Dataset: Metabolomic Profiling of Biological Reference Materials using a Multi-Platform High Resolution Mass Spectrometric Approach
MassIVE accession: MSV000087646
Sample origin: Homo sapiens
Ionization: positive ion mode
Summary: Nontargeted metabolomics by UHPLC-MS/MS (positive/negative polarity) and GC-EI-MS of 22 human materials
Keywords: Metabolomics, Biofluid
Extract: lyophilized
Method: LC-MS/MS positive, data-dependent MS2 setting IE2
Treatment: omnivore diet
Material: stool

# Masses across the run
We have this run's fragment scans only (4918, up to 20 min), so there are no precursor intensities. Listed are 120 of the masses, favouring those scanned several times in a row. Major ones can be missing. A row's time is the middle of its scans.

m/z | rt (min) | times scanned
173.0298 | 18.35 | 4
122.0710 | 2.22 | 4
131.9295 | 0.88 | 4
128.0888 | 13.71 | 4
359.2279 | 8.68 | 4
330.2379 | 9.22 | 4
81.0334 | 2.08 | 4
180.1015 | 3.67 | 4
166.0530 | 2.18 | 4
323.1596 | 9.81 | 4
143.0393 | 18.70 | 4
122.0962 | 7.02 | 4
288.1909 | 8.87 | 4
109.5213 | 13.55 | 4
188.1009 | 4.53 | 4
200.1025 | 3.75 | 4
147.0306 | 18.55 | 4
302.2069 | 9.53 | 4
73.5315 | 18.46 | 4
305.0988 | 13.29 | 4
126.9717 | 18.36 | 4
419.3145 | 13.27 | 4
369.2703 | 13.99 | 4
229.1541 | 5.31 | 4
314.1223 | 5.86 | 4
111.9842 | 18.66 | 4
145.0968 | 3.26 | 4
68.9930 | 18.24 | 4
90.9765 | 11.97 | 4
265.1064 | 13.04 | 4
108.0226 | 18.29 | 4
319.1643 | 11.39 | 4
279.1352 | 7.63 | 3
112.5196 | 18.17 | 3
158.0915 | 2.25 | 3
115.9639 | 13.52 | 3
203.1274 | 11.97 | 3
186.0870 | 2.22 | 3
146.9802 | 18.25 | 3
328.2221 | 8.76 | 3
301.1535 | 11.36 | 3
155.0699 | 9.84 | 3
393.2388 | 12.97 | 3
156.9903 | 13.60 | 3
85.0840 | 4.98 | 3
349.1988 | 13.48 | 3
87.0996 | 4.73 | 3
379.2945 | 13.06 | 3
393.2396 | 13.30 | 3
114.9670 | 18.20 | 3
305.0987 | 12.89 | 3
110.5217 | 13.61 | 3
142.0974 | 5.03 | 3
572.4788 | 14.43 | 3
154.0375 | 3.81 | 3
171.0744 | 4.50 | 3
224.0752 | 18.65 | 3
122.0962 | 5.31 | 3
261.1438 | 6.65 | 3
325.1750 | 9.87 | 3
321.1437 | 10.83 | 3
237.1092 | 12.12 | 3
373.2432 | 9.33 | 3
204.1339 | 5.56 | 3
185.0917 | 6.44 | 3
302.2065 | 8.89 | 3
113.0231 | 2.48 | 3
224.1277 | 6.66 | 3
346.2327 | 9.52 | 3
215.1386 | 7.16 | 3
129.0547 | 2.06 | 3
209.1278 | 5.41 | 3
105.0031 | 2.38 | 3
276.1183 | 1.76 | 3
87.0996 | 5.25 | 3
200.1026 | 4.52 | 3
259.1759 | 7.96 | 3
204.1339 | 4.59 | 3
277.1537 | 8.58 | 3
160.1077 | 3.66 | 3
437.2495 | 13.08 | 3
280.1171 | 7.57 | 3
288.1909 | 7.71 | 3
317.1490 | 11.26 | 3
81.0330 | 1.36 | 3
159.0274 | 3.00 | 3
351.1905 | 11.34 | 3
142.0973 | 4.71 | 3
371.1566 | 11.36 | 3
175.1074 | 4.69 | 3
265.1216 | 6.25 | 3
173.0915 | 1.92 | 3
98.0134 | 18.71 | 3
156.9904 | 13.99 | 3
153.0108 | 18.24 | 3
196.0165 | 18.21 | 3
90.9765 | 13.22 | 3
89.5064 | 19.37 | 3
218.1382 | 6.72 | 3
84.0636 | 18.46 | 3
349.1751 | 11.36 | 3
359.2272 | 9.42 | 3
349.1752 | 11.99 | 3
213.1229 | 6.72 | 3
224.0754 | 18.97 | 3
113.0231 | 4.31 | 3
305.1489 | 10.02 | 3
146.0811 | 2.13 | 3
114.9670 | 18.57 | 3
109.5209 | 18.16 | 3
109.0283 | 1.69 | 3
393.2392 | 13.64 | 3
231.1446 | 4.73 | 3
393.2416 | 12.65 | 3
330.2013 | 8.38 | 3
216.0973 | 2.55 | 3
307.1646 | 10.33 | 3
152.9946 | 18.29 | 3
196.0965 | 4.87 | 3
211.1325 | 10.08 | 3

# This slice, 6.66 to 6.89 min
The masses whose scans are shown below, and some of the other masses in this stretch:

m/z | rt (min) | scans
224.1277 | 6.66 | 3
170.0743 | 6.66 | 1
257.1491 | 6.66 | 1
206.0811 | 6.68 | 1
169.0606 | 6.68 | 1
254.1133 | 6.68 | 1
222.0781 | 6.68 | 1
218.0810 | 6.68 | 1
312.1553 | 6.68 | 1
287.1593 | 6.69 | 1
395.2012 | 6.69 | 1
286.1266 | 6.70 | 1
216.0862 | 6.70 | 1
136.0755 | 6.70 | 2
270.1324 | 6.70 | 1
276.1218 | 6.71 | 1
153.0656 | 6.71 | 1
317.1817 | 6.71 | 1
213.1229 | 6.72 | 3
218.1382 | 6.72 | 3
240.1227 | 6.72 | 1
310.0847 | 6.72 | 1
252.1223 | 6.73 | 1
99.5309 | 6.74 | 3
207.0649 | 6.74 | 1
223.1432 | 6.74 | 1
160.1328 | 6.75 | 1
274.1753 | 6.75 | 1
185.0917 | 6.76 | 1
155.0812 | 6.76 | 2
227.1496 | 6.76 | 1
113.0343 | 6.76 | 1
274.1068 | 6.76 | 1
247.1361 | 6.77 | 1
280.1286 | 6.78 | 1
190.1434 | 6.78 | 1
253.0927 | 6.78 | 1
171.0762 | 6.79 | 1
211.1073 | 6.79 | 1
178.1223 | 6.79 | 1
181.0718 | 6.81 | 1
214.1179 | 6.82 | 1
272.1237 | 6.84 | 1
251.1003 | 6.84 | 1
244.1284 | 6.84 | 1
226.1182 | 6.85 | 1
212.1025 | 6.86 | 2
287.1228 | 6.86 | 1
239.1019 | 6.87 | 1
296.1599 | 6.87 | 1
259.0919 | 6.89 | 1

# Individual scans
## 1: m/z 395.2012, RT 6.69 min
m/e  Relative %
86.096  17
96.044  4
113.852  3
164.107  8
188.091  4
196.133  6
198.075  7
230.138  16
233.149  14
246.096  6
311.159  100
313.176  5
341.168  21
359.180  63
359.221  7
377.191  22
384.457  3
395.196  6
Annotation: Formula only (level 4): C16H30N2O9, [M+H]+.
Peak assignments:
  86.096 = C5H12N+
  164.107 = C10H14NO+
  196.133 = C11H18NO2+
  230.138 = C11H20NO4+
  233.149 = C10H21N2O4+
  246.096 = C10H16NO6+
  311.159 = C15H23N2O5+
  313.176 = C15H25N2O5+
  359.180 = C16H27N2O7+
  377.191 = C16H29N2O8+

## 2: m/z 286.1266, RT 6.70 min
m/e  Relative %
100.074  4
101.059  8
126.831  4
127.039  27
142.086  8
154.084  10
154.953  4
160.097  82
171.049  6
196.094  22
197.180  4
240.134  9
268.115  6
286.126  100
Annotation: Tentative composition C11H21NNaO6+. This ion alone may not settle the call. Estimated probability 0.58.
Peak assignments:
  101.059 = C5H9O2+
  127.039 = C6H7O3+
  142.086 = C7H12NO2+
  154.084 = C6H13NNaO2+
  160.097 = C7H14NO3+
  196.094 = C8H15NNaO3+
  268.115 = C11H19NNaO5+
  286.126 = precursor

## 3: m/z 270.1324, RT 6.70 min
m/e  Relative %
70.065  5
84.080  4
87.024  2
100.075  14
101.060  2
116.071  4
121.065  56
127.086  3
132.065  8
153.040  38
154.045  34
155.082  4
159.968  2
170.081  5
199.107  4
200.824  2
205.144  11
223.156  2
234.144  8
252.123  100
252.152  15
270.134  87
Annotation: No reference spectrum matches. No formula scored well. Neutral losses: H2O to 252.123. Fragments with one fitting formula: 170.081 C8H12NO3+, 132.065 C5H10NO3+, 121.065 C8H9O+, 100.075 C5H10NO+.

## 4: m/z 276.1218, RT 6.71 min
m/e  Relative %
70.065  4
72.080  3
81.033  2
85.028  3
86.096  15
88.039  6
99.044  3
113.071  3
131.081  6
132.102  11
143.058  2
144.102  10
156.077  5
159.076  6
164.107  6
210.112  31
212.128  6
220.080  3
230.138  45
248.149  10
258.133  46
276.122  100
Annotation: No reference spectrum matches. No formula scored well. Fragments with one fitting formula: 164.107 C10H14NO+, 156.077 C6H10N3O2+, 144.102 C7H14NO2+, 132.102 C6H14NO2+, 131.081 C5H11N2O2+, 113.071 C5H9N2O+, 99.044 C5H7O2+, 88.039 C3H6NO2+, 86.096 C5H12N+, 85.028 C4H5O2+, 81.033 C5H5O+, 72.080 C4H10N+, 70.065 C4H8N+. Possible markers: 86.096 (leucine or isoleucine immonium).

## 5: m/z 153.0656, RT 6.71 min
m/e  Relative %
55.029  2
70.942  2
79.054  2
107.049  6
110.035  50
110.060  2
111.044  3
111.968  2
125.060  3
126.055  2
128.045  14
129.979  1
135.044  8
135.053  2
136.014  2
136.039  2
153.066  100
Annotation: Composition C7H9N2O2+; not identified further.

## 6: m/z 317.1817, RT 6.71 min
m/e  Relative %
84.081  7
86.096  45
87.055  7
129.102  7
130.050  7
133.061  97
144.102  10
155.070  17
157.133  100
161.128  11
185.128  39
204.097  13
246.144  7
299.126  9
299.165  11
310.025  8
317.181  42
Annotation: Likely formula C13H24N4O5 ([M+H]+, ion C13H25N4O5+). Estimated probability 0.97.
Peak assignments:
  84.081 = C5H10N+
  86.096 = C5H12N+
  87.055 = C3H7N2O+
  129.102 = C6H13N2O+
  130.050 = C5H8NO3+
  133.061 = C4H9N2O3+
  144.102 = C7H14NO2+
  155.070 = C8H11O3+
  157.133 = C8H17N2O+
  161.128 = C7H17N2O2+
  185.128 = C9H17N2O2+
  204.097 = C7H14N3O4+
  246.144 = C10H20N3O4+
  317.181 = precursor

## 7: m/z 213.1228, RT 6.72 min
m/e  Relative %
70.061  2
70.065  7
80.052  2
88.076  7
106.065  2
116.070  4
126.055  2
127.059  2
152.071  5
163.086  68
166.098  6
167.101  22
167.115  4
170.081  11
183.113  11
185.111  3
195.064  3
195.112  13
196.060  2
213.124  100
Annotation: Tentative composition C10H17N2O3+. Estimated probability 0.81.
Peak assignments:
  70.065 = C4H8N+
  88.076 = C4H10NO+
  116.070 = C5H10NO2+
  152.071 = C8H10NO2+
  163.086 = C9H11N2O+
  170.081 = C8H12NO3+
  183.113 = C9H15N2O2+
  195.112 = C10H15N2O2+
  213.124 = precursor

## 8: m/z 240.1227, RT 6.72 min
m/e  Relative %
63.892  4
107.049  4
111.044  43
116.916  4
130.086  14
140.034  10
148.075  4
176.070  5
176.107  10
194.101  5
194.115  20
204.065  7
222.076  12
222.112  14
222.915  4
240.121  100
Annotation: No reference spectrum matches. No formula scored well. Neutral losses: H2O to 222.112, CH2O2 + H2O to 176.107. Fragments with one fitting formula: 140.034 C6H6NO3+, 130.086 C6H12NO2+, 111.044 C6H7O2+, 107.049 C7H7O+.

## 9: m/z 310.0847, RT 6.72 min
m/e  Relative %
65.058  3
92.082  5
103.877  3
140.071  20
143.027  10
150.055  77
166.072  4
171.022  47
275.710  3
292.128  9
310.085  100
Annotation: Likely formula C13H15N3O4S ([M+H]+, ion C13H16N3O4S+). Estimated probability 0.95.
Peak assignments:
  140.071 = C7H10NO2+
  143.027 = C5H7N2OS+
  150.055 = C8H8NO2+
  171.022 = C6H7N2O2S+
  310.085 = precursor

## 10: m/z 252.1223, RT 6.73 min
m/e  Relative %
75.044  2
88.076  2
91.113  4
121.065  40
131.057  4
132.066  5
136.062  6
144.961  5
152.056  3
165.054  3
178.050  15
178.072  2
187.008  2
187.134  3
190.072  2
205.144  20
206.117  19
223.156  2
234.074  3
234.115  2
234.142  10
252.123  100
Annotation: Likely formula C13H17NO4 ([M+H]+, ion C13H18NO4+). Estimated probability 0.79.
Peak assignments:
  75.044 = C3H7O2+
  88.076 = C4H10NO+
  121.065 = C8H9O+
  132.066 = C5H10NO3+
  165.054 = C9H9O3+
  178.050 = C9H8NO3+
  206.117 = C12H16NO2+
  252.123 = precursor

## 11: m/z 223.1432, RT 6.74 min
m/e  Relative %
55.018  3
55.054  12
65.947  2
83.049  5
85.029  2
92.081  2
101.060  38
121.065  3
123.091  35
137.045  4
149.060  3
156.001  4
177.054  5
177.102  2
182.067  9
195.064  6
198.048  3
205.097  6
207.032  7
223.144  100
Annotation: Tentative composition C12H19N2O2+. Estimated probability 0.84.
Peak assignments:
  55.018 = C3H3O+
  55.054 = C4H7+
  83.049 = C5H7O+
  85.029 = C4H5O2+
  101.060 = C5H9O2+
  121.065 = C8H9O+
  123.091 = C7H11N2+
  149.060 = C9H9O2+
  177.102 = C10H13N2O+
  223.144 = precursor

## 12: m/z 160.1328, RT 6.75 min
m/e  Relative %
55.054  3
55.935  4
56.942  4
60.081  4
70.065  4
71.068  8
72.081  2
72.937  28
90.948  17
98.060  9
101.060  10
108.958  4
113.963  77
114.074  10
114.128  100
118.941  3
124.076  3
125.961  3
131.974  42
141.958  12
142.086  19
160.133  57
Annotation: Composition C8H18NO2+; not identified further.

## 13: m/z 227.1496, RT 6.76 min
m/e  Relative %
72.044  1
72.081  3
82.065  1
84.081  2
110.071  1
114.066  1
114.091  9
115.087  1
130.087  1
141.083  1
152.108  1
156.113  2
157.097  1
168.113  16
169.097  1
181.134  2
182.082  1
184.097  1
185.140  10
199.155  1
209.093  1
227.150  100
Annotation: Likely formula C10H18N4O2 ([M+H]+, ion C10H19N4O2+). Estimated probability 0.78.
Peak assignments:
  72.044 = C3H6NO+
  72.081 = C4H10N+
  82.065 = C5H8N+
  84.081 = C5H10N+
  110.071 = C5H8N3+
  114.066 = C4H8N3O+
  114.091 = C6H12NO+
  130.087 = C6H12NO2+
  156.113 = C7H14N3O+
  157.097 = C7H13N2O2+
  168.113 = C8H14N3O+
  185.140 = C8H17N4O+
  199.155 = C9H19N4O+
  227.150 = precursor

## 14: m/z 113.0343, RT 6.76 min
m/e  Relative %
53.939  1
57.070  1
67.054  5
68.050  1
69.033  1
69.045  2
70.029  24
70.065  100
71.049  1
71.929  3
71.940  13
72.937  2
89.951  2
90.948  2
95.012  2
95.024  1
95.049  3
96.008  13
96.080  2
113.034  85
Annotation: Likely formula C4H4N2O2 ([M+H]+, ion C4H5N2O2+).

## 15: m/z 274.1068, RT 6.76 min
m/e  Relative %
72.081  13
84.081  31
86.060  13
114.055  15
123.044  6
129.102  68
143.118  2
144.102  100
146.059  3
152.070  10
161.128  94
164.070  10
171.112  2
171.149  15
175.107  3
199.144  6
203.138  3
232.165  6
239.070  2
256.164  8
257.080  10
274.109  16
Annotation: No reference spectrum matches. No formula scored well. Neutral losses: NH3 to 257.080. Fragments with one fitting formula: 152.070 C8H10NO2+, 129.102 C6H13N2O+, 123.044 C7H7O2+, 114.055 C5H8NO2+, 86.060 C4H8NO+, 84.081 C5H10N+, 72.081 C4H10N+. Possible markers: 84.081 (lysine or pipecolate immonium).

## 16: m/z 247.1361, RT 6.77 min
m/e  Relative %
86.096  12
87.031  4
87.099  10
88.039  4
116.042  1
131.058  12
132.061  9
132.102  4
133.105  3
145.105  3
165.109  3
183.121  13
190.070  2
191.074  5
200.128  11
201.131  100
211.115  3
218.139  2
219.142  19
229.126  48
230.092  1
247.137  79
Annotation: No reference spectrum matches. No formula scored well. Neutral losses: H2O to 229.126, CO to 219.142, CH2O2 to 201.131, CH2O2 + H2O to 183.121.

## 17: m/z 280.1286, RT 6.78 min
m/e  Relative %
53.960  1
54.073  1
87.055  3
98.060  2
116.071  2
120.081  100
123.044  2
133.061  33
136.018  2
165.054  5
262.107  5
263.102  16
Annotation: Likely Phe-Asn, NC(=O)CC(NC(=O)C(N)Cc1ccccc1)C(=O)O or a close isomer (C13H17N3O4, [M+H]+). Estimated probability 0.71.
Peak assignments:
  120.081 = C8H10N+
  133.061 = C4H9N2O3+
  165.054 = C9H9O3+
  263.102 = C13H15N2O4+

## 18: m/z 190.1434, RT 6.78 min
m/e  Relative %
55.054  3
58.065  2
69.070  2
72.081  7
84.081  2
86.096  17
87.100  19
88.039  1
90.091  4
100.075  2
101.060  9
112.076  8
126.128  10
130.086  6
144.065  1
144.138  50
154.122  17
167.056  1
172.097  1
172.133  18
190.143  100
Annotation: Likely formula C9H19NO3 ([M+H]+, ion C9H20NO3+). Estimated probability 0.90.
Candidates for C9H19NO3 [M+H]+, with the chance of each:
  0.17 2-(2-hydroxypropylamino)-3-methylpentanoic acid, CCC(C)C(NCC(C)O)C(=O)O
  0.13 2-(2-hydroxypropylamino)hexanoic acid, CCCCC(NCC(C)O)C(=O)O
  0.04 2-(2-hydroxypropylamino)-4-methylpentanoic acid, CC(C)CC(NCC(C)O)C(=O)O
  0.66 none of these
Peak assignments:
  55.054 = C4H7+
  72.081 = C4H10N+
  84.081 = C5H10N+
  86.096 = C5H12N+
  90.091 = C4H12NO+
  100.075 = C5H10NO+
  101.060 = C5H9O2+
  112.076 = C6H10NO+
  126.128 = C8H16N+
  130.086 = C6H12NO2+
  144.138 = C8H18NO+
  154.122 = C9H16NO+
  172.133 = C9H18NO2+
  190.143 = precursor

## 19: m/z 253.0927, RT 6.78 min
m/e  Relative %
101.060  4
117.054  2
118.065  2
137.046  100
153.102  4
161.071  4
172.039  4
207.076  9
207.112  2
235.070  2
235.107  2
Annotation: Likely formula C10H12N4O4 ([M+H]+, ion C10H13N4O4+). Estimated probability 1.00.
Candidates for C10H12N4O4 [M+H]+, with the chance of each:
  0.17 Deoxyinosine, O=c1[nH]cnc2c1ncn2C1CC(O)C(CO)O1
  0.83 none of these
Peak assignments:
  101.060 = C5H9O2+
  137.046 = C5H5N4O+
  161.071 = C9H9N2O+

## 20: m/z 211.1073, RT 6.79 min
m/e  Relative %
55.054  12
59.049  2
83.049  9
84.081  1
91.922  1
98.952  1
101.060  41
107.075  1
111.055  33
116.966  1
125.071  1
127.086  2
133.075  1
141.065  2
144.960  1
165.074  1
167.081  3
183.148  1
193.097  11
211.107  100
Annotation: Composition C10H15N2O3+; not identified further. Estimated probability 0.99.
Peak assignments:
  55.054 = C4H7+
  59.049 = C3H7O+
  83.049 = C5H7O+
  101.060 = C5H9O2+
  111.055 = C5H7N2O+
  167.081 = C8H11N2O2+
  193.097 = C10H13N2O2+
  211.107 = precursor

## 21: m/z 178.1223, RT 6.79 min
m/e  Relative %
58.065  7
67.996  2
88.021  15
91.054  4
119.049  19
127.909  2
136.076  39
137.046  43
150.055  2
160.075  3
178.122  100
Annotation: Likely formula C11H15NO ([M+H]+, ion C11H16NO+). Estimated probability 0.84.
Candidates for C11H17NO2 [M+H-H2O]+, with the chance of each:
  0.12 CC(C)NCC(O)c1ccccc1O (in silico)
  0.06 Deterenol, CC(C)NCC(O)c1ccc(O)cc1
  0.03 Metaterol, CC(C)NCC(O)c1cccc(O)c1
  0.79 none of these
Peak assignments:
  58.065 = C3H8N+
  91.054 = C7H7+
  119.049 = C8H7O+
  136.076 = C8H10NO+
  178.122 = precursor

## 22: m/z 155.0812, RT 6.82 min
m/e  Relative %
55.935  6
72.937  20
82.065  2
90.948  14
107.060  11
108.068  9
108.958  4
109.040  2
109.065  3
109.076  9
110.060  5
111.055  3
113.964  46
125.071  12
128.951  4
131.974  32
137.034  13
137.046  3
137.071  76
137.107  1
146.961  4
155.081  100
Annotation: Likely formula C7H10N2O2 ([M+H]+, ion C7H11N2O2+).

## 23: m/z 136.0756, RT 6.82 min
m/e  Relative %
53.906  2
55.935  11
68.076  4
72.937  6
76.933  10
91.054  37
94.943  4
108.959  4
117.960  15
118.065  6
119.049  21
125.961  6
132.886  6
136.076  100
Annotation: Composition C8H10NO+; not identified further.

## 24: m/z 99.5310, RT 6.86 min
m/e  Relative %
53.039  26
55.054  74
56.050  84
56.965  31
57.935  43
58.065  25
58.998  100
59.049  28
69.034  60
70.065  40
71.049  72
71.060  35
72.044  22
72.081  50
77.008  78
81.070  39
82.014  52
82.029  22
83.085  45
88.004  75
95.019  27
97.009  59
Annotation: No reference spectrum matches. No formula scored well.

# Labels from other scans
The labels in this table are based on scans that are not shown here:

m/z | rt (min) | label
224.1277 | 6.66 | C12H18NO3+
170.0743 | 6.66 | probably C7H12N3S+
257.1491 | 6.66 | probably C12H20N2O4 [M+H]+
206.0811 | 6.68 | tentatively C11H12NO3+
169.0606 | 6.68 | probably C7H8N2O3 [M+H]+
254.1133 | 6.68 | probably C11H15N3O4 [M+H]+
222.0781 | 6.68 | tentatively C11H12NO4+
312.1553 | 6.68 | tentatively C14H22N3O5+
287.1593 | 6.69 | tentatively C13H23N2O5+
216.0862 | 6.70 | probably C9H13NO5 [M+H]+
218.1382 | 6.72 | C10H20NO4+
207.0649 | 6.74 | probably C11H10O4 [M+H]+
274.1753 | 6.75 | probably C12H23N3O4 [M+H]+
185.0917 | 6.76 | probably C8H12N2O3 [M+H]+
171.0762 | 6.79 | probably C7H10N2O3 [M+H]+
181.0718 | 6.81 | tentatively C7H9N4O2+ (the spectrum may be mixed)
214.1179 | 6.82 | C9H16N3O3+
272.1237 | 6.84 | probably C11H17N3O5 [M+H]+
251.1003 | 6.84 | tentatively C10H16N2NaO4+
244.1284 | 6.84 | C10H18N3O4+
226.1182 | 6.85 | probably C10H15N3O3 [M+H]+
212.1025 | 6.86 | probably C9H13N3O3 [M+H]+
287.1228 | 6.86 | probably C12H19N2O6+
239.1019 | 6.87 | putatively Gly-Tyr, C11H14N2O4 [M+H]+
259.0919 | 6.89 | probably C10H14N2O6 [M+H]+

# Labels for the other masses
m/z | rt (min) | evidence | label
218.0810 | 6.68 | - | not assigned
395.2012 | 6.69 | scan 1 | probably C16H30N2O9 [M+H]+
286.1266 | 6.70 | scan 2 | tentatively C11H21NNaO6+
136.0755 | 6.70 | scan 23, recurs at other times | probably C8H10NO+ (perhaps background, or a peak's tail)
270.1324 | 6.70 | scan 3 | not assigned
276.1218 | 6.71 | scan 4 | not assigned
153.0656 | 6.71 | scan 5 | probably C7H9N2O2+
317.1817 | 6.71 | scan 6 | probably C13H24N4O5 [M+H]+
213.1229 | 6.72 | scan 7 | tentatively C10H17N2O3+
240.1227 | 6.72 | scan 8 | not assigned
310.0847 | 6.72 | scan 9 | probably C13H15N3O4S [M+H]+
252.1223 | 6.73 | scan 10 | probably C13H17NO4 [M+H]+
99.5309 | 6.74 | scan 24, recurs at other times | not assigned (perhaps background, or a peak's tail)
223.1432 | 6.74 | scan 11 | tentatively C12H19N2O2+
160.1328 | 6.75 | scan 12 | probably C8H18NO2+
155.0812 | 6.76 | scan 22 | probably C7H10N2O2 [M+H]+
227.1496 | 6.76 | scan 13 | probably C10H18N4O2 [M+H]+
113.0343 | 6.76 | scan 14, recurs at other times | probably C4H4N2O2 [M+H]+ (perhaps background, or a peak's tail)
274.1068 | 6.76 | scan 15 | not assigned
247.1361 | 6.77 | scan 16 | not assigned
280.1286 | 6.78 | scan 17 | likely Phe-Asn or an isomer, C13H17N3O4 [M+H]+
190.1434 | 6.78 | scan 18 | probably C9H19NO3 [M+H]+
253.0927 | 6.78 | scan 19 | probably C10H12N4O4 [M+H]+
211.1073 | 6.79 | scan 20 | C10H15N2O3+
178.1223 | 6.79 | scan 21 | probably C11H15NO [M+H]+
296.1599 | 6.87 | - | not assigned